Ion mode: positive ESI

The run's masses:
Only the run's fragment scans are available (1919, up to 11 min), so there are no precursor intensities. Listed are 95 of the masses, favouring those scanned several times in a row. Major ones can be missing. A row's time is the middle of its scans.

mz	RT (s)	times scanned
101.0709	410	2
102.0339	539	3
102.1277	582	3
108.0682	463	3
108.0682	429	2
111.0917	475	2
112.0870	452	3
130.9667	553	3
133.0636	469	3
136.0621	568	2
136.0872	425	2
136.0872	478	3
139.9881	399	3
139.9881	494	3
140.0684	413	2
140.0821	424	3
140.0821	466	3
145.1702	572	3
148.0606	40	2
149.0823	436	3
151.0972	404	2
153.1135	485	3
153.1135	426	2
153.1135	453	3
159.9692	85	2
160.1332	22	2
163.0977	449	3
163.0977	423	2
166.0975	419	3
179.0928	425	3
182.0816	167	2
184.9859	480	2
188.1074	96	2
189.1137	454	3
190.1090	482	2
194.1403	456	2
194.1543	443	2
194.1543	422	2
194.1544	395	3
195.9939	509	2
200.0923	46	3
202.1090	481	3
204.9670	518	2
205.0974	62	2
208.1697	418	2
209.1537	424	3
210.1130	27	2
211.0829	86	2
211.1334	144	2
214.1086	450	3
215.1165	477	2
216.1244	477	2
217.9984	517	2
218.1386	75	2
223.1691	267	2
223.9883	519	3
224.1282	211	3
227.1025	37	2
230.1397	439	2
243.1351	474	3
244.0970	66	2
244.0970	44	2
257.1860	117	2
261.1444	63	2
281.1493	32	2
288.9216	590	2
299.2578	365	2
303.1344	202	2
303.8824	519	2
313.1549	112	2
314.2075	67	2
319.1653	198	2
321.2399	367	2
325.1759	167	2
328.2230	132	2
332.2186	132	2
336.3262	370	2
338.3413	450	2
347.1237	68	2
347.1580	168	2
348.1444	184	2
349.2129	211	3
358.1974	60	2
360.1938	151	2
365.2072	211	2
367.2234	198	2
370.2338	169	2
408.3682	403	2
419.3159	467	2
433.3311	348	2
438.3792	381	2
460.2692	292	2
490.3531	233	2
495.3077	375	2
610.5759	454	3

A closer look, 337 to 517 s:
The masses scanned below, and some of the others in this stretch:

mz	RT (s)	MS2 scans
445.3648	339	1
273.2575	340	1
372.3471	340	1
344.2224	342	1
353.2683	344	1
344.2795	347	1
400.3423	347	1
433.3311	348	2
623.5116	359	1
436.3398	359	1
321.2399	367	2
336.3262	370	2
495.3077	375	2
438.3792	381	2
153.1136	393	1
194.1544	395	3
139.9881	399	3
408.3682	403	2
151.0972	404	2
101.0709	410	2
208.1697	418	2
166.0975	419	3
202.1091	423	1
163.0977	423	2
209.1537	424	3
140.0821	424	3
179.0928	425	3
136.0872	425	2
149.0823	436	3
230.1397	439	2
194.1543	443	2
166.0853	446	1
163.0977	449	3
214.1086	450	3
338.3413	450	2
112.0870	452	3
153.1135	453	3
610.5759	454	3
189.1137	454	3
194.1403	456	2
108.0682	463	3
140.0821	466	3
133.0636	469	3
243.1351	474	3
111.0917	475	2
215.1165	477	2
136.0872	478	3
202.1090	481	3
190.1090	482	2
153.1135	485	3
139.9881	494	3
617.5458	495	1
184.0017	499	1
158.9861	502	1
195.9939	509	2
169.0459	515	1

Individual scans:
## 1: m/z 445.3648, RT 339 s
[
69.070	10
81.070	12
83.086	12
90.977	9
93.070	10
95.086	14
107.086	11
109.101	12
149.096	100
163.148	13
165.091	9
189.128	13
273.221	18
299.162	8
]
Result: Fragments with one fitting formula: 163.148 C12H19+, 149.096 C10H13O+, 109.101 C8H13+, 107.086 C8H11+, 95.086 C7H11+, 93.070 C7H9+, 83.086 C6H11+, 81.070 C6H9+, 69.070 C5H9+.

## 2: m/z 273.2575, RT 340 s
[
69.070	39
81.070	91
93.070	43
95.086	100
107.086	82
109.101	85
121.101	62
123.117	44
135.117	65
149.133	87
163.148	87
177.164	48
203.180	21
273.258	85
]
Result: The ion is C20H33+. Estimated probability 1.00.
Fragment ions: 69.070 = C5H9+; 81.070 = C6H9+; 93.070 = C7H9+; 95.086 = C7H11+; 107.086 = C8H11+; 109.101 = C8H13+; 121.101 = C9H13+; 123.117 = C9H15+; 135.117 = C10H15+; 149.133 = C11H17+; 163.148 = C12H19+; 177.164 = C13H21+ loss of C7H12; 203.180 = C15H23+ loss of C5H10; 273.258 = C20H33+ precursor

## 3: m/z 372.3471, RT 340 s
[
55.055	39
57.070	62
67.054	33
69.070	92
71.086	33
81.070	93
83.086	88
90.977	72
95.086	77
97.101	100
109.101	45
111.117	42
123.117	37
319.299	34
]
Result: The ion is C22H46NO3+. Estimated probability 0.99.
Fragment ions: 55.055 = C4H7+; 57.070 = C4H9+; 67.054 = C5H7+; 69.070 = C5H9+; 71.086 = C5H11+; 81.070 = C6H9+; 83.086 = C6H11+; 95.086 = C7H11+; 97.101 = C7H13+; 109.101 = C8H13+; 111.117 = C8H15+; 123.117 = C9H15+; 319.299 = C22H39O+ loss of 2 H2O + NH3

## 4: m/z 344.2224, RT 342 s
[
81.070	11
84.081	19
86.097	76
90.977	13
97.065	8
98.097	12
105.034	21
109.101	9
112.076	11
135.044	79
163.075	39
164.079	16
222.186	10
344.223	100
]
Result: Likely formula C21H29NO3 ([M+H]+, ion C21H30NO3+). Estimated probability 0.94. Class: Benzodioxoles.
Fragment ions: 81.070 = C6H9+; 84.081 = C5H10N+; 86.097 = C5H12N+; 97.065 = C6H9O+; 98.097 = C6H12N+; 105.034 = C7H5O+; 109.101 = C8H13+; 112.076 = C6H10NO+; 135.044 = C8H7O2+; 163.075 = C10H11O2+; 222.186 = C14H24NO+; 344.223 = C21H30NO3+ precursor

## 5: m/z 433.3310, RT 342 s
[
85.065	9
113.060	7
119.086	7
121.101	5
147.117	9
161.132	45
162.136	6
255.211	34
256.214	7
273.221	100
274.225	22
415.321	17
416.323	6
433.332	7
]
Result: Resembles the [M+H]+ spectrum of Tigogenin (CC1CCC2(OC1)OC1CC3C4CCC5CC(O)CCC5(C)C4CCC3(C)C1C2C, m/z 417.3363); the precursor differs by +O. Ion C27H45O4+, neutral C27H44O4. Treat the relationship as a lead only.
Fragment ions: 85.065 = C5H9O+; 119.086 = C9H11+; 121.101 = C9H13+; 147.117 = C11H15+; 161.132 = C12H17+; 255.211 = C19H27+; 273.221 = C19H29O+; 433.332 = C27H45O4+ precursor

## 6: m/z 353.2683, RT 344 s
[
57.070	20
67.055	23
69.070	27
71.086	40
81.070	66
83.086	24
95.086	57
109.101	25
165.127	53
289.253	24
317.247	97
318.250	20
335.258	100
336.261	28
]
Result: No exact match. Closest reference: 8-hydroxy-8-(3-octyloxiran-2-yl)octanoic acid, CCCCCCCCC1OC1C(O)CCCCCCC(=O)O ([M+H-H2O]+ 297.2424), shifted by +56.0262 (+C3H4O). That gives C21H37O4+. The link is tentative.
Fragment ions: 57.070 = C4H9+; 67.055 = C5H7+; 69.070 = C5H9+; 71.086 = C5H11+; 81.070 = C6H9+; 83.086 = C6H11+; 95.086 = C7H11+; 109.101 = C8H13+; 165.127 = C11H17O+; 289.253 = C20H33O+ loss of CH2O2 + H2O; 317.247 = C21H33O2+ loss of 2 H2O; 335.258 = C21H35O3+ loss of H2O

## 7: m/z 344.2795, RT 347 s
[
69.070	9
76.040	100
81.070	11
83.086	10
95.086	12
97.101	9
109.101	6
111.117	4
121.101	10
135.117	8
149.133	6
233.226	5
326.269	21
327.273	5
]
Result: The ion is C19H38NO4+. Estimated probability 1.00. Class: Carboxylic acids and derivatives.
Fragment ions: 69.070 = C5H9+; 76.040 = C2H6NO2+; 81.070 = C6H9+; 83.086 = C6H11+; 95.086 = C7H11+; 97.101 = C7H13+; 109.101 = C8H13+; 111.117 = C8H15+; 121.101 = C9H13+; 135.117 = C10H15+; 149.133 = C11H17+; 233.226 = C17H29+; 326.269 = C19H36NO3+ loss of H2O

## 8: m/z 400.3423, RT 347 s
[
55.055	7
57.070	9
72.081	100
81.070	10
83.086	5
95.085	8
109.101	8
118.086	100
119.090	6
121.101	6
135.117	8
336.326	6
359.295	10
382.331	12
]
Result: The ion is C23H46NO4+. Estimated probability 1.00. Class: Carboxylic acids and derivatives.
Fragment ions: 55.055 = C4H7+; 57.070 = C4H9+; 72.081 = C4H10N+; 81.070 = C6H9+; 83.086 = C6H11+; 95.085 = C7H11+; 109.101 = C8H13+; 118.086 = C5H12NO2+; 121.101 = C9H13+; 135.117 = C10H15+; 336.326 = C22H42NO+ loss of CH2O2 + H2O; 382.331 = C23H44NO3+ loss of H2O

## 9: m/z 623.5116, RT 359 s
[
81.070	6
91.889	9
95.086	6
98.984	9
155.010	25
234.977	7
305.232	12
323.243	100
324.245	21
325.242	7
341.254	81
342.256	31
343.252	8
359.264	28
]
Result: Fragments with one fitting formula: 95.086 C7H11+, 81.070 C6H9+.

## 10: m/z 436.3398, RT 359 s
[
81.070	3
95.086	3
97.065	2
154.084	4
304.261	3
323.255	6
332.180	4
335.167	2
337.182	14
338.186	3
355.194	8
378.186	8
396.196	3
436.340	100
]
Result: Ion formula probably C24H47NNaO4+.

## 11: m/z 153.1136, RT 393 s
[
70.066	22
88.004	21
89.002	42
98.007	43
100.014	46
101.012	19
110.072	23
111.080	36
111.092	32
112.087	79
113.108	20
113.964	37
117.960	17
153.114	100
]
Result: Ion formula probably C7H13N4+.

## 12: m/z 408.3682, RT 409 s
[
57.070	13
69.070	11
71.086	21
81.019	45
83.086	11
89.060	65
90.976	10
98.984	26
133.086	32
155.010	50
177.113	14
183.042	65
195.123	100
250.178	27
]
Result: Likely formula C22H46O5 ([M+NH4]+, ion C22H50NO5+). Estimated probability 0.79.
Candidates for C22H46O5 [M+NH4]+, with the chance of each: 2-[2-[2-(2-tetradecoxyethoxy)ethoxy]ethoxy]ethanol, CCCCCCCCCCCCCCOCCOCCOCCOCCO 22%; CCCCCCCCCCCCC(C)OCCOCCOCCOCCO (in silico) 3%; none of these 75%
Fragment ions: 57.070 = C4H9+; 69.070 = C5H9+; 71.086 = C5H11+; 83.086 = C6H11+; 195.123 = C8H19O5+

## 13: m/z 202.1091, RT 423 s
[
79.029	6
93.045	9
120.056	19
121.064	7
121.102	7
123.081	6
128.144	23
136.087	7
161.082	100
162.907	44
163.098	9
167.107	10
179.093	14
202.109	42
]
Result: Ion formula probably C10H12N5+. Estimated probability 0.52.
Fragment ions: 79.029 = C4H3N2+; 93.045 = C5H5N2+; 120.056 = C6H6N3+ loss of C4H6N2; 136.087 = C7H10N3+ loss of C3H2N2; 161.082 = C8H9N4+ loss of C2H3N; 163.098 = C8H11N4+ loss of C2HN; 202.109 = C10H12N5+ precursor

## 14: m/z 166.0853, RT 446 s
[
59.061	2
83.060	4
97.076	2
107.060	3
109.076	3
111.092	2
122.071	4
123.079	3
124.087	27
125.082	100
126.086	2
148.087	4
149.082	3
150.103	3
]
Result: Fragments with one fitting formula: 125.082 C5H9N4+, 124.087 C6H10N3+.

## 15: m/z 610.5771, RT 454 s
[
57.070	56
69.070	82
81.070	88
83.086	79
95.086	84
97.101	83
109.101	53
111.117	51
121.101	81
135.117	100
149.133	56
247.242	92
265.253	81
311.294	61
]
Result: [M+NH4]+ of C38H72O4; a weak lead is 2-[(Z)-octadec-9-enoyl]oxyethyl octadecanoate, CCCCCCCCC=CCCCCCCCC(=O)OCCOC(=O)CCCCCCCCCCCCCCCCC or something close to it. Estimated probability 0.52.
Fragment ions: 57.070 = C4H9+; 69.070 = C5H9+; 81.070 = C6H9+; 83.086 = C6H11+; 95.086 = C7H11+; 97.101 = C7H13+; 109.101 = C8H13+; 111.117 = C8H15+; 121.101 = C9H13+; 135.117 = C10H15+; 149.133 = C11H17+; 247.242 = C18H31+; 265.253 = C18H33O+; 311.294 = C20H39O2+

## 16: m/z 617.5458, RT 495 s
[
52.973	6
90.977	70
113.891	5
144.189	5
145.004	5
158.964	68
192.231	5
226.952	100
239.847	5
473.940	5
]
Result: Likely inorganic or metal-containing ion. Estimated probability 0.65.

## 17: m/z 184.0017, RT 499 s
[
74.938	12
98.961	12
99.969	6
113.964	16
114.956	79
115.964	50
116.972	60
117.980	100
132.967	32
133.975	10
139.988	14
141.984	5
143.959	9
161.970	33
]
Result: Likely inorganic or metal-containing ion. Estimated probability 0.80.

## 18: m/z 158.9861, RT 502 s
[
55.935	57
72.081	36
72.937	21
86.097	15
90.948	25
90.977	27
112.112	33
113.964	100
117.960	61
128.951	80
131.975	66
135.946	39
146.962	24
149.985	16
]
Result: Likely inorganic or metal-containing ion. Estimated probability 0.80.

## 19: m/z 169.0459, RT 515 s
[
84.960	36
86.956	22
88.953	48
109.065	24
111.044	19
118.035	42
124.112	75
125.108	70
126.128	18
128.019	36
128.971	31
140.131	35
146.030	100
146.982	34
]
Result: No annotation.

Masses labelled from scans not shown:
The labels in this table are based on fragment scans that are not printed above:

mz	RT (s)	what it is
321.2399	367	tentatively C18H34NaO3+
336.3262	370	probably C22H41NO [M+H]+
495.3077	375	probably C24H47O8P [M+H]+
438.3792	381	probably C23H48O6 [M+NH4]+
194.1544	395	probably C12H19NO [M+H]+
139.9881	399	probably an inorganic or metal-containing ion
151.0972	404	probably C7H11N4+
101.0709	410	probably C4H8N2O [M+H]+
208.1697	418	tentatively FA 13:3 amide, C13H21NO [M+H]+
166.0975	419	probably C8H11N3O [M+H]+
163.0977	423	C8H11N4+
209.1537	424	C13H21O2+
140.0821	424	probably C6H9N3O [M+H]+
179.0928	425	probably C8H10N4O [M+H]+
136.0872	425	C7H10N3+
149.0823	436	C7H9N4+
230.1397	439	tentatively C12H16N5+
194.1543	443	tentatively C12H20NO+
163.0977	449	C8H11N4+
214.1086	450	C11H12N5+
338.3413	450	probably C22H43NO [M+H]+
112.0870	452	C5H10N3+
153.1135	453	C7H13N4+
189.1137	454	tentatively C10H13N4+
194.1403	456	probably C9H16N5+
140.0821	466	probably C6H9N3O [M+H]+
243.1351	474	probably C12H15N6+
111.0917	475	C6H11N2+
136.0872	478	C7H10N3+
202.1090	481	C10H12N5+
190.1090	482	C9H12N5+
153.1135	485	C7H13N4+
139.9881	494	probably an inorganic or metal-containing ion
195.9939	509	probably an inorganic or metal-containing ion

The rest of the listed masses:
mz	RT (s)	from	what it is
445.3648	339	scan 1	not assigned
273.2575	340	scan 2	C20H33+
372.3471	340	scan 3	C22H46NO3+
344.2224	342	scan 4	probably C21H29NO3 [M+H]+
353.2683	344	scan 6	C21H37O4+
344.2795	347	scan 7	C19H38NO4+
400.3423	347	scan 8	C23H46NO4+
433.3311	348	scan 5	probably C27H44O4 [M+H]+
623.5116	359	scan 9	not assigned
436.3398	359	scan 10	tentatively C24H47NNaO4+
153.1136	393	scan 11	tentatively C7H13N4+
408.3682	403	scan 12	probably C22H46O5 [M+NH4]+, in a PEG-type series, so probably a contaminant
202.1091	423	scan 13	tentatively C10H12N5+
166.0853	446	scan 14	not assigned
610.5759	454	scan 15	tentatively 2-[(Z)-octadec-9-enoyl]oxyethyl octadecanoate or an isomer, C38H72O4 [M+NH4]+, usually a lab contaminant
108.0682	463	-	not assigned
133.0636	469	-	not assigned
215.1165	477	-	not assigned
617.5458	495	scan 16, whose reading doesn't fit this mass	not assigned
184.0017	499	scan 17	probably an inorganic or metal-containing ion
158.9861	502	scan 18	probably an inorganic or metal-containing ion
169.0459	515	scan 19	not assigned